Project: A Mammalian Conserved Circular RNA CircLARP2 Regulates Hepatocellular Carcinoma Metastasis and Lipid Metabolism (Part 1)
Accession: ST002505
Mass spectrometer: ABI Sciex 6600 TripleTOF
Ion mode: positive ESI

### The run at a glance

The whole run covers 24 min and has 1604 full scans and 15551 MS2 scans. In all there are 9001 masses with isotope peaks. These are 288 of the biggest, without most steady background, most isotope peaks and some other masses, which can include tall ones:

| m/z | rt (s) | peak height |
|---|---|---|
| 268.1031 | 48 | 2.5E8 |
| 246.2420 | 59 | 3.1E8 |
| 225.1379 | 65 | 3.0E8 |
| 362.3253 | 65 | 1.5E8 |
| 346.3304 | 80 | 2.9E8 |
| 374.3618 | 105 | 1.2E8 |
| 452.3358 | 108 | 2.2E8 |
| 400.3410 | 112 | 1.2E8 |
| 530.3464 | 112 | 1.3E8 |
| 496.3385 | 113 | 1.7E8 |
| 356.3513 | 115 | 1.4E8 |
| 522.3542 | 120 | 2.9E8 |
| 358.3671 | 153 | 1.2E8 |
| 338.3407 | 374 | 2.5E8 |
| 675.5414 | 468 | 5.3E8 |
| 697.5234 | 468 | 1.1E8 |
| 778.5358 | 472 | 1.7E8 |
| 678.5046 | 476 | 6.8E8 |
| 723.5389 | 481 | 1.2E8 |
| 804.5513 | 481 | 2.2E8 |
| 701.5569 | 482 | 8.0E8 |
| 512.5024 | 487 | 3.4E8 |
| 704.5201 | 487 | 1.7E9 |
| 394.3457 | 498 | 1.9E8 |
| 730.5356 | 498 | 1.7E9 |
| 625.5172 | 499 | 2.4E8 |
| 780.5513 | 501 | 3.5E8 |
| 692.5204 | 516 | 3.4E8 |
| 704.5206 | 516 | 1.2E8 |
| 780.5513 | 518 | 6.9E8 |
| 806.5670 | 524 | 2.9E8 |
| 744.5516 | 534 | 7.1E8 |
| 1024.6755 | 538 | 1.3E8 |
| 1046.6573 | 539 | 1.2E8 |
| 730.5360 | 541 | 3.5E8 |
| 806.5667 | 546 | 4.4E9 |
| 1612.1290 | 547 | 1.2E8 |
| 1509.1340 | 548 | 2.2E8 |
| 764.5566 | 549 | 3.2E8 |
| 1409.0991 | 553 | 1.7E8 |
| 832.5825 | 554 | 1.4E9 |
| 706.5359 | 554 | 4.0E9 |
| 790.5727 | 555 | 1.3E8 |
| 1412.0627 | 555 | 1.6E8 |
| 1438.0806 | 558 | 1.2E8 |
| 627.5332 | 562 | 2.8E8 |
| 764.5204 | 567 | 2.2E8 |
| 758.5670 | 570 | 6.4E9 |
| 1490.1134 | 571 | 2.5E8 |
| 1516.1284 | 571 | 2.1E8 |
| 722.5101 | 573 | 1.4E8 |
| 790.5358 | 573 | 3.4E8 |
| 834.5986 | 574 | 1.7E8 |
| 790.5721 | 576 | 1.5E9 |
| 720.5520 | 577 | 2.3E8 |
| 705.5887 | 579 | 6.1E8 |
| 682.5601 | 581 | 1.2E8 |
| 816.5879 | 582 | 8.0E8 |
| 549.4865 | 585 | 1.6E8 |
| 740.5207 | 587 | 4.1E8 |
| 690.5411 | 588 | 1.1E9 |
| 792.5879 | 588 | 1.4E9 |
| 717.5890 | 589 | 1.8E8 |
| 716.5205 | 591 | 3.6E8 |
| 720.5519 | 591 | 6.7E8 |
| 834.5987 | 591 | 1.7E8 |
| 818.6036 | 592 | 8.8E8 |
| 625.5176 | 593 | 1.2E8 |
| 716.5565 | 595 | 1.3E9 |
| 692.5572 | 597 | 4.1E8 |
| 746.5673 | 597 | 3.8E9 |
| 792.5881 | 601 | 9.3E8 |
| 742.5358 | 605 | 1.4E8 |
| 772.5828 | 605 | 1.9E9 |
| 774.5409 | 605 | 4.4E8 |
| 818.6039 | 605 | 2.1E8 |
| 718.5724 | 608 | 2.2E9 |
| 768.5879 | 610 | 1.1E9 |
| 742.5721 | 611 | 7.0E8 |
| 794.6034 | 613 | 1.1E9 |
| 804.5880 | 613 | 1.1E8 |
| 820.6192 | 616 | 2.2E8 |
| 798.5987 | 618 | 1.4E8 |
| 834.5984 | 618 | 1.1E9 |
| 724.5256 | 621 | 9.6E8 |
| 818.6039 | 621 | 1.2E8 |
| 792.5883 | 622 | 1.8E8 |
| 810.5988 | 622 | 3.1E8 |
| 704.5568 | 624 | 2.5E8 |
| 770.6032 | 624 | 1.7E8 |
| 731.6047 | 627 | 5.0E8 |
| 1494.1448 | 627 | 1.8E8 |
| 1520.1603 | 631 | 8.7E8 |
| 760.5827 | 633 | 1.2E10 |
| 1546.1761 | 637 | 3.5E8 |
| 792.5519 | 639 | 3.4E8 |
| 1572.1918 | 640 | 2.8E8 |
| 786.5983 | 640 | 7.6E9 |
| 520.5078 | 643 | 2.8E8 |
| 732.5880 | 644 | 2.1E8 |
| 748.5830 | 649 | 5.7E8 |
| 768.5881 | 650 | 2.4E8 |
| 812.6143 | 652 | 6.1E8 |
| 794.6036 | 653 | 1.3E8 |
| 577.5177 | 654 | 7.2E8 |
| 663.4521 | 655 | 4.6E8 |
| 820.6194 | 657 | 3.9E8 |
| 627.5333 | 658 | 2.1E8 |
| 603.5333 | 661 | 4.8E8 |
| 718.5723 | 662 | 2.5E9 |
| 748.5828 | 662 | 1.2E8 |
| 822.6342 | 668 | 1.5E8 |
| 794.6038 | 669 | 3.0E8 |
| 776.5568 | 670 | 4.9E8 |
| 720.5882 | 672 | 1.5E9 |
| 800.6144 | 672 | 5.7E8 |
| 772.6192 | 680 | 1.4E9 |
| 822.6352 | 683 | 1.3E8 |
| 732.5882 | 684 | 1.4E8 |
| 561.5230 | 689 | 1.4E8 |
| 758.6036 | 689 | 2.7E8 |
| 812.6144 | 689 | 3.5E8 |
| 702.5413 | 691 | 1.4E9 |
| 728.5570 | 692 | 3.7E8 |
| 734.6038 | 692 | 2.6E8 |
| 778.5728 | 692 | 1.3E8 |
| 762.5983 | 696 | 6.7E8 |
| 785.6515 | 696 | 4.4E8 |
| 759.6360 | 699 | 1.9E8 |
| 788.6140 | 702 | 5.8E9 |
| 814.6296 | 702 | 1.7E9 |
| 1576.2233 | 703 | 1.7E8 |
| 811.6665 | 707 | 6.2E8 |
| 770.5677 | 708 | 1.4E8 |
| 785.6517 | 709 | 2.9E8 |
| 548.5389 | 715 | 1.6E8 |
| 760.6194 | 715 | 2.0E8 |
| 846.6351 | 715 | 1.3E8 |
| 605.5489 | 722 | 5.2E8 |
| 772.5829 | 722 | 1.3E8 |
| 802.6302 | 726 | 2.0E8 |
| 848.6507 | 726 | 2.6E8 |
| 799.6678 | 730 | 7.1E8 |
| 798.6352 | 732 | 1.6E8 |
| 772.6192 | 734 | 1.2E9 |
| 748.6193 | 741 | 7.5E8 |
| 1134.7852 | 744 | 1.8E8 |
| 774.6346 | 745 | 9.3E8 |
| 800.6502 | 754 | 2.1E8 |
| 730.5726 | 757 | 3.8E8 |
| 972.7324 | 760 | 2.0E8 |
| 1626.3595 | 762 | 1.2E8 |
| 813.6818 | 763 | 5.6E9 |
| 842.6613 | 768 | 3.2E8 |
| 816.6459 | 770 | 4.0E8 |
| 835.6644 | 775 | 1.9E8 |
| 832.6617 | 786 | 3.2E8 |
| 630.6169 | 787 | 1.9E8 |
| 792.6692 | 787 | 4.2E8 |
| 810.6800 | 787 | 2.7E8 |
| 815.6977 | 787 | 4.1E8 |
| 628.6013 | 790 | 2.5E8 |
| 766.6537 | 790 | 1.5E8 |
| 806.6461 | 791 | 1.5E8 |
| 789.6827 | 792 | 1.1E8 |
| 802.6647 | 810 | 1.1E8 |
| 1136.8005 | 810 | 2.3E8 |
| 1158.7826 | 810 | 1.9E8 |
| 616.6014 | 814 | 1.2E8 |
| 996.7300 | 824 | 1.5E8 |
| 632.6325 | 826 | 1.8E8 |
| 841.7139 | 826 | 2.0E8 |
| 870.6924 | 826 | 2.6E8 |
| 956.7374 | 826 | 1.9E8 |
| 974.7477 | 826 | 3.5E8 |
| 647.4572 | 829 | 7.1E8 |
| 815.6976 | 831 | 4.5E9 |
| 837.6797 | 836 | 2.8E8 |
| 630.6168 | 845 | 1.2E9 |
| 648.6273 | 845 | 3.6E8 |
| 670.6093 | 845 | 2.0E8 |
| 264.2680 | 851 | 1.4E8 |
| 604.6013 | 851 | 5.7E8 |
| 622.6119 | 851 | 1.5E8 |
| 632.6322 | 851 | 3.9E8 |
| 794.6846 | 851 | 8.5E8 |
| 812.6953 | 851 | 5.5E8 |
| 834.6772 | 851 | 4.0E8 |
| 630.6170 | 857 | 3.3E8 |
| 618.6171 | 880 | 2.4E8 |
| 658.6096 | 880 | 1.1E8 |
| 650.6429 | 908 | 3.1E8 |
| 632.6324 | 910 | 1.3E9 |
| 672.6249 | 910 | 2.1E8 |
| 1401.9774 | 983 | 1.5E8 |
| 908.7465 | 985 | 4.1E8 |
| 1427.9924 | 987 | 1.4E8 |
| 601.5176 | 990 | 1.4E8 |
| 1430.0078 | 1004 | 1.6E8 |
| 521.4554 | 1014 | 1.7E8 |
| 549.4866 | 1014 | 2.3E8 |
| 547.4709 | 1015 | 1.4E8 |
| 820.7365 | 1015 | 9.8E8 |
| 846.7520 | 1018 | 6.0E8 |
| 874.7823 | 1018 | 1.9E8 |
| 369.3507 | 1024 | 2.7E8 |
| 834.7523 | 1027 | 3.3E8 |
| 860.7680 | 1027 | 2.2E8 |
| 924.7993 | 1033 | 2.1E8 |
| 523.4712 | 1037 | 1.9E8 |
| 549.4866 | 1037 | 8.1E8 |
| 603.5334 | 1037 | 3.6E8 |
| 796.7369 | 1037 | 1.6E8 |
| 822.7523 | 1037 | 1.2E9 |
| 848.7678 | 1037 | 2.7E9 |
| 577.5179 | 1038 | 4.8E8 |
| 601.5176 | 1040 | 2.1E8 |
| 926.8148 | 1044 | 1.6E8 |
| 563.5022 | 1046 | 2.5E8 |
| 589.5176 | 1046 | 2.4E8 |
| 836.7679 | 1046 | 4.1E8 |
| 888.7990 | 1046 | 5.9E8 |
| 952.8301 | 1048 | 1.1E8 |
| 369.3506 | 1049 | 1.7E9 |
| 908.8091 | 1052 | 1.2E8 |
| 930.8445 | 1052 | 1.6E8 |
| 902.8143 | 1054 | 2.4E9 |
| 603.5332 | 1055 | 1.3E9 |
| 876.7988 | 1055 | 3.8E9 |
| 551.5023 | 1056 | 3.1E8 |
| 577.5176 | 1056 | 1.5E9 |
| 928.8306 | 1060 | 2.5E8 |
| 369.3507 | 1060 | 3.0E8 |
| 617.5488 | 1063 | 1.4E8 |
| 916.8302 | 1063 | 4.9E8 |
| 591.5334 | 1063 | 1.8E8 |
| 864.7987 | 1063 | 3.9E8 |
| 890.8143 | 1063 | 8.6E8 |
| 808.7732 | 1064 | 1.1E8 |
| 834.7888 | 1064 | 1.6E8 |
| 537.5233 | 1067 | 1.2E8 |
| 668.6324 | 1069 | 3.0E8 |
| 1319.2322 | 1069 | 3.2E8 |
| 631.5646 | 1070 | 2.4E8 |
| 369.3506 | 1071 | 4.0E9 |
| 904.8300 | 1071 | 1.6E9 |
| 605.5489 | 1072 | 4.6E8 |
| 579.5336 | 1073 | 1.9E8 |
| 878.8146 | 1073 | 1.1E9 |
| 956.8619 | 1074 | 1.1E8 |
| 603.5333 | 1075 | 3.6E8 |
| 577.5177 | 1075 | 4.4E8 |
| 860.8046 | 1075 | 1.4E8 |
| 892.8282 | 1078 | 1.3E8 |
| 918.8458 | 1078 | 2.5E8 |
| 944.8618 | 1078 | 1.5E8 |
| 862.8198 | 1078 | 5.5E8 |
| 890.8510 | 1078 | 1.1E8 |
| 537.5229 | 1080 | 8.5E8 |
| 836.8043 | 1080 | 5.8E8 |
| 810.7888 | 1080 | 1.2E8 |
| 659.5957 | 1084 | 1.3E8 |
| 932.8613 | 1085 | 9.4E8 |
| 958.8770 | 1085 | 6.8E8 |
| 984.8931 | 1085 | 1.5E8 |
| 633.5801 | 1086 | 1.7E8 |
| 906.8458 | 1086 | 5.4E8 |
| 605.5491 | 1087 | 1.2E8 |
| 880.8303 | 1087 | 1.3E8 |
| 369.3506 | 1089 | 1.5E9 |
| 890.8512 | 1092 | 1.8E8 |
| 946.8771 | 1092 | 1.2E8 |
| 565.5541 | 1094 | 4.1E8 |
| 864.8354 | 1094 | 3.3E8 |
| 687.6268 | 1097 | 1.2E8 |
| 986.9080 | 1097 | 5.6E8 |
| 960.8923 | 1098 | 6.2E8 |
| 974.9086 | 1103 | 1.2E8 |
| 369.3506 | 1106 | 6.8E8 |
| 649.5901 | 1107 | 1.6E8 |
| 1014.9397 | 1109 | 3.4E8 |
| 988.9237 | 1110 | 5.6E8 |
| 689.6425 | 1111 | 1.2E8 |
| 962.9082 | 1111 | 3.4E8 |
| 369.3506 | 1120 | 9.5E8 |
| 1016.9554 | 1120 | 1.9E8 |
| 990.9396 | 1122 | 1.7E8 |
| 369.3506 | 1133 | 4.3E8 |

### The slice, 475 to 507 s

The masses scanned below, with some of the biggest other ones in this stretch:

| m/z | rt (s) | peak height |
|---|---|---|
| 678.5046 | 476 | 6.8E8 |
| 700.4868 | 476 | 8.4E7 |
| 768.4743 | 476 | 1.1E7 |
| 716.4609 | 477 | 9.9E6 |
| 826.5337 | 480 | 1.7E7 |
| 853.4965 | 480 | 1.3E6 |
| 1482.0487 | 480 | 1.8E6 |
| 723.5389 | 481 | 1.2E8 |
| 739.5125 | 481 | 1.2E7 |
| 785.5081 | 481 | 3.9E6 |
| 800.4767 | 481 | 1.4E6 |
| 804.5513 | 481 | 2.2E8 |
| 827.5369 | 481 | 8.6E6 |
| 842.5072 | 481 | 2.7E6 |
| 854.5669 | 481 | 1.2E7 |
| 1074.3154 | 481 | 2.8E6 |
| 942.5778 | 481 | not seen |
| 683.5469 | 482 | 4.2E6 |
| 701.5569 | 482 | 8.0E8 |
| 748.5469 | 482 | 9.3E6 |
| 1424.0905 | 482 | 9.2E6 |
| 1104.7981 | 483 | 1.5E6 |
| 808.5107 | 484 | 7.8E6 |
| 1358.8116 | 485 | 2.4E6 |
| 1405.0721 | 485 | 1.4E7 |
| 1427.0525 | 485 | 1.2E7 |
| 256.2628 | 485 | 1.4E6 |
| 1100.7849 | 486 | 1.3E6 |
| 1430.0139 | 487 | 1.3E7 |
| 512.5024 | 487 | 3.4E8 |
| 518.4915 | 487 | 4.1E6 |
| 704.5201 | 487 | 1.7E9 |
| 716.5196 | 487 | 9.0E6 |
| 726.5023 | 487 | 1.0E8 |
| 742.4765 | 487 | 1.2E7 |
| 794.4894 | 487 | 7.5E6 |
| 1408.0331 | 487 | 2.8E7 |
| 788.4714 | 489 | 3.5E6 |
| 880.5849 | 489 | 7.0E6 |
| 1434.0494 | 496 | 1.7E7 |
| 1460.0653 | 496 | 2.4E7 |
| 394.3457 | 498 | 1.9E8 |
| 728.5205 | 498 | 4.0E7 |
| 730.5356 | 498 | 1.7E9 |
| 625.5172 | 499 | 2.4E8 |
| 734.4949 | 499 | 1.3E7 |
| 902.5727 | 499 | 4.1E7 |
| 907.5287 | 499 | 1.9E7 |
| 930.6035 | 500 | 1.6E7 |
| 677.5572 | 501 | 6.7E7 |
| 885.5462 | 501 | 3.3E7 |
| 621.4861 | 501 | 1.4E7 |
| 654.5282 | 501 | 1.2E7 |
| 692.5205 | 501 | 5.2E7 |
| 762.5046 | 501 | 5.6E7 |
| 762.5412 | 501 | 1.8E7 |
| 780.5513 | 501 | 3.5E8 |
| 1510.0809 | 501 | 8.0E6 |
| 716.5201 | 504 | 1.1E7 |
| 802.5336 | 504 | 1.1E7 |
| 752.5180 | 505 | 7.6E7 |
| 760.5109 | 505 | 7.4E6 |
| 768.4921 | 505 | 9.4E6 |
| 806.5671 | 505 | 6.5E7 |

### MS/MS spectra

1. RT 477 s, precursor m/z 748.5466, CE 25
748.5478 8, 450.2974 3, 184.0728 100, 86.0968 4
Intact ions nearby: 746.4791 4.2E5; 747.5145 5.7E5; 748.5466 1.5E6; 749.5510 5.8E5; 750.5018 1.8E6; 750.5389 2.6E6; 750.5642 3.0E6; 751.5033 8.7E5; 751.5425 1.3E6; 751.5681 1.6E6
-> Likely formula C40H78NO9P ([M+H]+, ion C40H79NO9P+). Likely class: Glycerophospholipids.
Assigned peaks:
- 86.0968 = C5H12N+
- 184.0728 = C5H15NO4P+
- 748.5478 = C40H79NO9P+ (precursor)

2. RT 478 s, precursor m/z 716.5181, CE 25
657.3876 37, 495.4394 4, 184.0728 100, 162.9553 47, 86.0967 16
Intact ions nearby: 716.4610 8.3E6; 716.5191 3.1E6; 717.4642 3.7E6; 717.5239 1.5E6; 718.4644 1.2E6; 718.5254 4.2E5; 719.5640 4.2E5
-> Best ion formula, uncertain: C39H75NO8P+. The spectrum may be mixed.
Assigned peaks:
- 86.0967 = C5H12N+
- 184.0728 = C5H15NO4P+

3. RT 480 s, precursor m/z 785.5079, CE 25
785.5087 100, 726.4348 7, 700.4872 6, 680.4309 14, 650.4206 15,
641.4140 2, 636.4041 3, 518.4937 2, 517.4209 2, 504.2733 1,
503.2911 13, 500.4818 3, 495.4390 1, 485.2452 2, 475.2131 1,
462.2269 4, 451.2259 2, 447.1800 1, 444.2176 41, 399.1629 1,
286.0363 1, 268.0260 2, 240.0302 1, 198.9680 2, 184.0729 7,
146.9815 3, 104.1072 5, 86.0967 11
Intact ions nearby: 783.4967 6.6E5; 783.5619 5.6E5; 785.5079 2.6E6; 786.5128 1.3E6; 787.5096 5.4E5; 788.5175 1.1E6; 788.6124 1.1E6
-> Low-mass fragments fit 104.1072 C5H14NO+, 86.0967 C5H12N+.

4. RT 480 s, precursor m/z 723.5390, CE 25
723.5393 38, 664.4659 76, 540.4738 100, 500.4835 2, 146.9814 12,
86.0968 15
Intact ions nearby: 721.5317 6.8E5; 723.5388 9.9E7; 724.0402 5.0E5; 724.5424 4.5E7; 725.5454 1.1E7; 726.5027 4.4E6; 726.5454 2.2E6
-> [M+Na]+ of SM 34:2;O2, C39H77N2O6P.
Assigned peaks:
- 86.0968 = C5H12N+
- 146.9814 = C2H5NaO4P+
- 540.4738 = C34H63NNaO2+ loss of C5H14NO4P
- 664.4659 = C36H68NNaO6P+ loss of C3H9N
- 723.5393 = C39H77N2NaO6P+ (precursor)

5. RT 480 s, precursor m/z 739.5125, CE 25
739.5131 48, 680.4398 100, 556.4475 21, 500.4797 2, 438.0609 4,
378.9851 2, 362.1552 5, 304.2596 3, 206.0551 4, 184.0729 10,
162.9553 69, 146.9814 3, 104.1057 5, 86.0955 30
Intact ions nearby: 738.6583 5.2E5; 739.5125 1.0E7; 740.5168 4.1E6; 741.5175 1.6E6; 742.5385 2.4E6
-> Comes out with scan 4, and together they fit one molecule, C39H77N2O6P, as [M+Na]+ there and [M+K]+ here. So this ion is probably C39H77KN2O6P+.
Assigned peaks:
- 86.0955 = C5H12N+
- 162.9553 = C2H5KO4P+
- 556.4475 = C32H63NO4P+ loss of C7H14KNO2
- 739.5131 = C39H77KN2O6P+ (precursor)

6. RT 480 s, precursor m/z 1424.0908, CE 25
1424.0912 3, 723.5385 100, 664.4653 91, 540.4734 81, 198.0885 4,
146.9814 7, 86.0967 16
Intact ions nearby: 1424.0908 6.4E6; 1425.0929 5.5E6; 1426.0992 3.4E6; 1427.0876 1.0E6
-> Elutes with scan 4, and together they fit one molecule, C39H77N2O6P, as [M+Na]+ there and [2M+Na]+ here. The ion is then C78H154N4NaO12P2+.

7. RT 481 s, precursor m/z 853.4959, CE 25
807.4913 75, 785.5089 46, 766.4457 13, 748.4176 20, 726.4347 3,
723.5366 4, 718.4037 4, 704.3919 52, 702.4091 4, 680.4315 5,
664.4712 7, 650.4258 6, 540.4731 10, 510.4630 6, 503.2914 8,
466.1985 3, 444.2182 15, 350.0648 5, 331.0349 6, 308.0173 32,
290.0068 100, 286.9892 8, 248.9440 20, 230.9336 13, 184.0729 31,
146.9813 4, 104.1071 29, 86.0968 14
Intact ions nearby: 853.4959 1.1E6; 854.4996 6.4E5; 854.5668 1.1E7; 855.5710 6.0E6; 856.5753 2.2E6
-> Precursor loses CH2O2 to 807.4913. Low-mass fragments fit 104.1071 C5H14NO+, 86.0968 C5H12N+. Commonly read as 104.1071 (choline), though other structures fit.

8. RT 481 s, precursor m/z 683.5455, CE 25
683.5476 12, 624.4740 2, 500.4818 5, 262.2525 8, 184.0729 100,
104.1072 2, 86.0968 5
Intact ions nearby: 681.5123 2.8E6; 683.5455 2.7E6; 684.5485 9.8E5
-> Likely formula C39H77N2O6P ([M+H-H2O]+, ion C39H76N2O5P+).
Assigned peaks:
- 86.0968 = C5H12N+
- 184.0729 = C5H15NO4P+
- 262.2525 = C18H32N+
- 500.4818 = C34H62NO+ loss of C5H14NO4P
- 683.5476 = C39H76N2O5P+ (precursor)

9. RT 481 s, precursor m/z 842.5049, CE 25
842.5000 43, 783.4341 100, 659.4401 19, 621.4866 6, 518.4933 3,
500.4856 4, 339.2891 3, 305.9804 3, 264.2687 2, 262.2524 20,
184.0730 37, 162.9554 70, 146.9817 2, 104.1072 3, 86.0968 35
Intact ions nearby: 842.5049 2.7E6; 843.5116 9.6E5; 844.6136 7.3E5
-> Precursor loses C3H9N to 783.4341. Low-mass fragments fit 86.0968 C5H12N+.

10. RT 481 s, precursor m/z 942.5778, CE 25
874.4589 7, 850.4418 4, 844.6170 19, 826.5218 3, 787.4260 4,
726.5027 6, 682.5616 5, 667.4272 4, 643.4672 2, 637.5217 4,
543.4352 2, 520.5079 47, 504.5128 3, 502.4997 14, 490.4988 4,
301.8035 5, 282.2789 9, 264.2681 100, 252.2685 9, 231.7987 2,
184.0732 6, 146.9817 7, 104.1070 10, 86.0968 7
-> Low-mass fragments fit 104.1070 C5H14NO+, 86.0968 C5H12N+.

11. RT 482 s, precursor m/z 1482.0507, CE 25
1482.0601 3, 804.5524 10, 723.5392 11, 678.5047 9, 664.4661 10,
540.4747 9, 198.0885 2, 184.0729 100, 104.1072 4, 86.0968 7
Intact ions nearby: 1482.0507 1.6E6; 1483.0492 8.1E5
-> A weak lead: PC 32:2, C40H76NO8P, [2M+Na]+. Another ion of the same compound would help confirm this.
Assigned peaks:
- 86.0968 = C5H12N+
- 1482.0601 = C80H152N2NaO16P2+ (precursor)

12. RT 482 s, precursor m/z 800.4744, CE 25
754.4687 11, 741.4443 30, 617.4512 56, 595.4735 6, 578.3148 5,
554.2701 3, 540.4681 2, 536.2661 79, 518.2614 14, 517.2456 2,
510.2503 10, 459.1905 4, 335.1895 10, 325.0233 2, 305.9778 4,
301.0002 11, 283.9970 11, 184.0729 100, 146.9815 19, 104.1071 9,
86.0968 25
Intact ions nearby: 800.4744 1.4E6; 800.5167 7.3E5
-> Low-mass fragments fit 104.1071 C5H14NO+, 86.0968 C5H12N+.

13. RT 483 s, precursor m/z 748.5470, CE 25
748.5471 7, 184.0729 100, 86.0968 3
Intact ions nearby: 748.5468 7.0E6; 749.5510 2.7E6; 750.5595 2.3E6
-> Probably PC 32:1;O, C40H78NO9P, as [M+H]+.
Assigned peaks:
- 184.0729 = C5H15NO4P+
- 748.5471 = C40H79NO9P+ (precursor)

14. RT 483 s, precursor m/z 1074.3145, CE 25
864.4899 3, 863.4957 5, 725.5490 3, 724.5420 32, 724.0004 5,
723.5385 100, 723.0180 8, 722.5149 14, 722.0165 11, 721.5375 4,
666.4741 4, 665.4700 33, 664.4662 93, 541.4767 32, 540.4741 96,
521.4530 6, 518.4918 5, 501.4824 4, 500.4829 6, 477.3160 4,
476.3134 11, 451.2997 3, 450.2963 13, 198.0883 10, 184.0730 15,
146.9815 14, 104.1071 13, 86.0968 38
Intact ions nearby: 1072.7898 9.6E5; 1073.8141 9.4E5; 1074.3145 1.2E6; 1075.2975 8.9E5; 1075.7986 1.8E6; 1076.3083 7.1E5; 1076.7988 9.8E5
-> Low-mass fragments fit 104.1071 C5H14NO+, 86.0968 C5H12N+.

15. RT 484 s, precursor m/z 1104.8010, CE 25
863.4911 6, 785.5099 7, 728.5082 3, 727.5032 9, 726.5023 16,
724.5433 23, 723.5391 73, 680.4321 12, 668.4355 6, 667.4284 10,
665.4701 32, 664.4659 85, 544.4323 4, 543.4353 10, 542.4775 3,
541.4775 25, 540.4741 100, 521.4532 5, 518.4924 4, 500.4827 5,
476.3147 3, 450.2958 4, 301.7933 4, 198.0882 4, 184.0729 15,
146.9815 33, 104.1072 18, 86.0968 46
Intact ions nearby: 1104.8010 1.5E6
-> Low-mass fragments fit 104.1072 C5H14NO+, 86.0968 C5H12N+. Commonly read as 104.1072 (choline), though other structures fit.

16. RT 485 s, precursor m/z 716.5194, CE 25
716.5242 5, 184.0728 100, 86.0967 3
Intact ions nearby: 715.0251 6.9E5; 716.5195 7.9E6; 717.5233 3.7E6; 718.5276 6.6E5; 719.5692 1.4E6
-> Best ion formula, uncertain: C39H75NO8P+.
Assigned peaks:
- 184.0728 = C5H15NO4P+
- 716.5242 = C39H75NO8P+ (precursor)

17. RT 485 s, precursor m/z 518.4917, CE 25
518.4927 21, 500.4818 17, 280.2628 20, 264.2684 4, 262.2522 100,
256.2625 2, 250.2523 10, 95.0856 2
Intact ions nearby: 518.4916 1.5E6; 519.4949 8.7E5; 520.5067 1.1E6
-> A weak lead: Cer 34:2;O2, C34H65NO3, [M+H-H2O]+.
Assigned peaks:
- 250.2523 = C17H32N+
- 262.2522 = C18H32N+
- 280.2628 = C18H34NO+
- 500.4818 = C34H62NO+ loss of H2O
- 518.4927 = C34H64NO2+ (precursor)

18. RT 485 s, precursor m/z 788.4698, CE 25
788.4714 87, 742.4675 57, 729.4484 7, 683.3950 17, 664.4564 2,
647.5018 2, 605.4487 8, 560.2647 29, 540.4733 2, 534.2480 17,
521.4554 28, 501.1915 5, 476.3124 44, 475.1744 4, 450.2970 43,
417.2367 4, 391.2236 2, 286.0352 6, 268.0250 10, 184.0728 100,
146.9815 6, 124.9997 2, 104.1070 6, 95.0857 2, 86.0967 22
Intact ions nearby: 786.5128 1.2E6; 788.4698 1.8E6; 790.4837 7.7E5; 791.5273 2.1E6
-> Precursor loses CH2O2 to 742.4675. Low-mass fragments fit 104.1070 C5H14NO+, 86.0967 C5H12N+.

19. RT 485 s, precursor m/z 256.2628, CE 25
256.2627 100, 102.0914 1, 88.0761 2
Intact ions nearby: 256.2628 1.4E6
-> Likely formula C16H33NO ([M+H]+, ion C16H34NO+).
Structure candidates for C16H33NO [M+H]+, most likely first:
- Palmitamide, CCCCCCCCCCCCCCCC(N)=O (0.26)
- N-methylpentadecanamide, CCCCCCCCCCCCCCC(=O)NC (0.04)
- N-tetradecylacetamide, CCCCCCCCCCCCCCNC(C)=O (0.04)
- not listed (0.66)
Assigned peaks:
- 88.0761 = C4H10NO+ loss of C12H24
- 102.0914 = C5H12NO+ loss of C11H22
- 256.2627 = C16H34NO+ (precursor)

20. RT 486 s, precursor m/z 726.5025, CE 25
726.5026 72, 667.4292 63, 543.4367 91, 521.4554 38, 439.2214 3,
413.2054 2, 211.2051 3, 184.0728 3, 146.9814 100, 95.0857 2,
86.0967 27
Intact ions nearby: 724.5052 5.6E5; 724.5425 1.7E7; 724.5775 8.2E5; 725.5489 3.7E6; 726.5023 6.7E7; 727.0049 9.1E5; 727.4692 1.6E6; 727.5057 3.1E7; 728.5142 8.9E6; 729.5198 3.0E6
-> Likely formula C38H74NO8P ([M+Na]+, ion C38H74NNaO8P+). Likely class: Glycerophospholipids.
Assigned peaks:
- 86.0967 = C5H12N+
- 146.9814 = C2H5NaO4P+
- 726.5026 = C38H74NNaO8P+ (precursor)

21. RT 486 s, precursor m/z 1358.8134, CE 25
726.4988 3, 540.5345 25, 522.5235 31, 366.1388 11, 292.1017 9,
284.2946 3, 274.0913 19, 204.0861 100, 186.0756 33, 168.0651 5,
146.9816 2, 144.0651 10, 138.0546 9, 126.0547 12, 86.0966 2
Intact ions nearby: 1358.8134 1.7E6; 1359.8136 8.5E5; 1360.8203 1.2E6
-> Tentatively GM2 d18:0/16:0, CCCCCCCCCCCCCCCC(=O)NC(COC1OC(CO)C(OC2OC(CO)C(OC3OC(CO)C(O)C(O)C3NC(C)=O)C(OC3(C(=O)O)CC(O)C(NC(C)=O)C(C(O)C(O)CO)O3)C2O)C(O)C1O)C(O)CCCCCCCCCCCCCCC or a related isomer (C65H119N3O26, [M+H]+).
Structure candidates for C65H119N3O26 [M+H]+, most likely first:
- GM2 d18:0/16:0, CCCCCCCCCCCCCCCC(=O)NC(COC1OC(CO)C(OC2OC(CO)C(OC3OC(CO)C(O)C(O)C3NC(C)=O)C(OC3(C(=O)O)CC(O)C(NC(C)=O)C(C(O)C(O)CO)O3)C2O)C(O)C1O)C(O)CCCCCCCCCCCCCCC (0.15)
- not listed (0.85)
Assigned peaks:
- 126.0547 = C6H8NO2+
- 138.0546 = C7H8NO2+
- 144.0651 = C6H10NO3+
- 168.0651 = C8H10NO3+
- 186.0756 = C8H12NO4+
- 204.0861 = C8H14NO5+
- 366.1388 = C14H24NO10+

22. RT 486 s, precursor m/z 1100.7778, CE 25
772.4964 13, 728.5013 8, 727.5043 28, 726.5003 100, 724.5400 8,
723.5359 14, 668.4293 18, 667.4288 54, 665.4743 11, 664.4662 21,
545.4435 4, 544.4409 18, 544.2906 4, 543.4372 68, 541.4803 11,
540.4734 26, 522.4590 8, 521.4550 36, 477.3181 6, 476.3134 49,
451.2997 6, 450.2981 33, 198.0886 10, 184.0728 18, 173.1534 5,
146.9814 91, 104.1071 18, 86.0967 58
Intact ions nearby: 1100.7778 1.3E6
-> Low-mass fragments fit 104.1071 C5H14NO+, 86.0967 C5H12N+. Commonly read as 104.1071 (choline), though other structures fit.

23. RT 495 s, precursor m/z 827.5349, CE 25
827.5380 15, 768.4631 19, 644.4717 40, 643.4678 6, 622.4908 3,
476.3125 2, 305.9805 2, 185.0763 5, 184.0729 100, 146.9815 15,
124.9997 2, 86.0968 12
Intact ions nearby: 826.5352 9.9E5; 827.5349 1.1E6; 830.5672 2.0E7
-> Ion formula C46H78NNaO8P+; adduct and structure open. What was isolated is the M+1 isotope of that ion.

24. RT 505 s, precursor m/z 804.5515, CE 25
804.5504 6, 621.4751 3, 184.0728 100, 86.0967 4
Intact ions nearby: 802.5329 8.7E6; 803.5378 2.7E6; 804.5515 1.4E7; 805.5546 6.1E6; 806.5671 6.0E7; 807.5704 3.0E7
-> Fragments are those of a phosphatidylcholine. Mass fits PC 38:7, C46H78NO8P, as [M+H]+.
Assigned peaks:
- 184.0728 = C5H15NO4P+
- 804.5504 = C46H79NO8P+ (precursor)

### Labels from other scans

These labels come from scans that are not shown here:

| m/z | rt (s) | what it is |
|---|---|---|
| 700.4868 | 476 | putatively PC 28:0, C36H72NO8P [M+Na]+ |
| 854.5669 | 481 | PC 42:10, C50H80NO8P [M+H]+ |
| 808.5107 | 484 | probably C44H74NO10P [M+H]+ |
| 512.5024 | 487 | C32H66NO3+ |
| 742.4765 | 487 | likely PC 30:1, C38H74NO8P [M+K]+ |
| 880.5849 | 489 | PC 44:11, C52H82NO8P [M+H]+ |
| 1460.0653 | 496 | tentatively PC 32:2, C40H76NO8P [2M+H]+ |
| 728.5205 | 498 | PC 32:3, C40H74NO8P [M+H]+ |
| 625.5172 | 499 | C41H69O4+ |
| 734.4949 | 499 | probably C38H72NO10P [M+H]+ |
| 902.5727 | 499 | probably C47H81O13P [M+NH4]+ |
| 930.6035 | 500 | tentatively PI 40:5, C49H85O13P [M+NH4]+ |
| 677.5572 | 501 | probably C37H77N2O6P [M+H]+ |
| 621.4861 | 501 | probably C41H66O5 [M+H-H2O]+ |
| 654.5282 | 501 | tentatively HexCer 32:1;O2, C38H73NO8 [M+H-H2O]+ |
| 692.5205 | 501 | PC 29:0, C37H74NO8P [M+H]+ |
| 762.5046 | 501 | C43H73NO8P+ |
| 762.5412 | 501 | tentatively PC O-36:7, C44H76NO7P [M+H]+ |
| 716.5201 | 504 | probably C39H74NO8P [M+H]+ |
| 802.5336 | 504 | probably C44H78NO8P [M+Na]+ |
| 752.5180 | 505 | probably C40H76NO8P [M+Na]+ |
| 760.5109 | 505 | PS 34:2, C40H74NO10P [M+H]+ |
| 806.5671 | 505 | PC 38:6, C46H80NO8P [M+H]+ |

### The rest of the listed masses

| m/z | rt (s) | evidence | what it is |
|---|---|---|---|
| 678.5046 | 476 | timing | probably [M+H]+ of the molecule that gives 700.4868 (putatively PC 28:0) |
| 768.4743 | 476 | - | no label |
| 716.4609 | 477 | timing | probably [M+K]+ of the molecule that gives 700.4868 (putatively PC 28:0) |
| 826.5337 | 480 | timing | probably [M+Na]+ of the molecule that gives 804.5513 (PC 38:7) |
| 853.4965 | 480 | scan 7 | no label |
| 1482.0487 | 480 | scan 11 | tentatively PC 32:2, C40H76NO8P [2M+Na]+ |
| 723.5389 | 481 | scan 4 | SM 34:2;O2, C39H77N2O6P [M+Na]+ |
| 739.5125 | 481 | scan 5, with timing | probably [M+K]+ of the molecule that gives 723.5389 (SM 34:2;O2) |
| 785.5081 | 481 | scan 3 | no label |
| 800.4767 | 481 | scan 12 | no label |
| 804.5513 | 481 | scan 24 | PC 38:7, C46H78NO8P [M+H]+ |
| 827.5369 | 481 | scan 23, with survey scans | probably an isotope peak of 826.5337 |
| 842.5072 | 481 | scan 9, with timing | probably [M+K]+ of the molecule that gives 804.5513 (PC 38:7) |
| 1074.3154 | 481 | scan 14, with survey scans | probably an isotope peak of 1073.8137 |
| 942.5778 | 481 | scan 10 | no label |
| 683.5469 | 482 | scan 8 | probably C39H77N2O6P [M+H-H2O]+ |
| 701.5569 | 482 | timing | probably [M+H]+ of the molecule that gives 723.5389 (SM 34:2;O2) |
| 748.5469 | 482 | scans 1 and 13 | likely PC 32:1;O, C40H78NO9P [M+H]+ |
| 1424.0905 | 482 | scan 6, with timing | probably [2M+Na]+ of the molecule that gives 723.5389 (SM 34:2;O2) |
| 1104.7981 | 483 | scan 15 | no label |
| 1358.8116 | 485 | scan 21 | tentatively GM2 d18:0/16:0 or an isomer, C65H119N3O26 [M+H]+ |
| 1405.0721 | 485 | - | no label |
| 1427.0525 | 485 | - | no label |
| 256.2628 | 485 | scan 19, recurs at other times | probably C16H33NO [M+H]+ (perhaps background, or a peak's tail) |
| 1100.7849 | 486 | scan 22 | no label |
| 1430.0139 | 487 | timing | probably [2M+Na]+ of the molecule that gives 742.4765 (likely PC 30:1) |
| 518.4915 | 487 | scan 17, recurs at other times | tentatively Cer 34:2;O2, C34H65NO3 [M+H-H2O]+ (perhaps background, or a peak's tail) |
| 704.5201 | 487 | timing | probably [M+H]+ of the molecule that gives 742.4765 (likely PC 30:1) |
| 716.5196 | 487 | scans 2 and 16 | tentatively C39H75NO8P+ (the spectrum may be mixed) |
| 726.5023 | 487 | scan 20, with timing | probably [M+Na]+ of the molecule that gives 742.4765 (likely PC 30:1) |
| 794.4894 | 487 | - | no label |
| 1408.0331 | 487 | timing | probably [2M+H]+ of the molecule that gives 742.4765 (likely PC 30:1) |
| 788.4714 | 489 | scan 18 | no label |
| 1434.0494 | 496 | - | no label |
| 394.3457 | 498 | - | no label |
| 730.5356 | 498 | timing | probably [M+H]+ of the molecule that gives 1460.0653 (tentatively PC 32:2) |
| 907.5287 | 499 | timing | probably [M+Na]+ of the molecule that gives 902.5727 (C47H81O13P) |
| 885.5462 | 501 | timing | probably [M+H]+ of the molecule that gives 902.5727 (C47H81O13P) |
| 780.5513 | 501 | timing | probably [M+H]+ of the molecule that gives 802.5336 (C44H78NO8P) |
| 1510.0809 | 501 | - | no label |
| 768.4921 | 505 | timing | probably [M+K]+ of the molecule that gives 752.5180 (C40H76NO8P) |

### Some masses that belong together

- At 476 s, 3 masses probably come from one molecule, putatively PC 28:0 (C36H72NO8P): 700.4868 [M+Na]+, 678.5046 [M+H]+ and 716.4609 [M+K]+.
- At 481 s, 3 masses probably come from one molecule, PC 38:7 (C46H78NO8P): 804.5513 [M+H]+, 826.5337 [M+Na]+ and 842.5072 [M+K]+.
- At 481 s, 4 masses probably come from one molecule, SM 34:2;O2 (C39H77N2O6P): 723.5389 [M+Na]+, 701.5569 [M+H]+, 739.5125 [M+K]+ and 1424.0905 [2M+Na]+.
- At 487 s, 5 masses probably come from one molecule, likely PC 30:1 (C38H74NO8P): 742.4765 [M+K]+, 704.5201 [M+H]+, 726.5023 [M+Na]+, 1408.0331 [2M+H]+ and 1430.0139 [2M+Na]+.
- At 496 s, 2 masses probably come from one molecule, tentatively PC 32:2 (C40H76NO8P): 1460.0653 [2M+H]+ and 730.5356 [M+H]+.
- At 499 s, 3 masses probably come from one molecule, C47H81O13P: 902.5727 [M+NH4]+, 885.5462 [M+H]+ and 907.5287 [M+Na]+.
- At 504 s, 2 masses probably come from one molecule, C44H78NO8P: 802.5336 [M+Na]+ and 780.5513 [M+H]+.
- At 505 s, 2 masses probably come from one molecule, C40H76NO8P: 752.5180 [M+Na]+ and 768.4921 [M+K]+.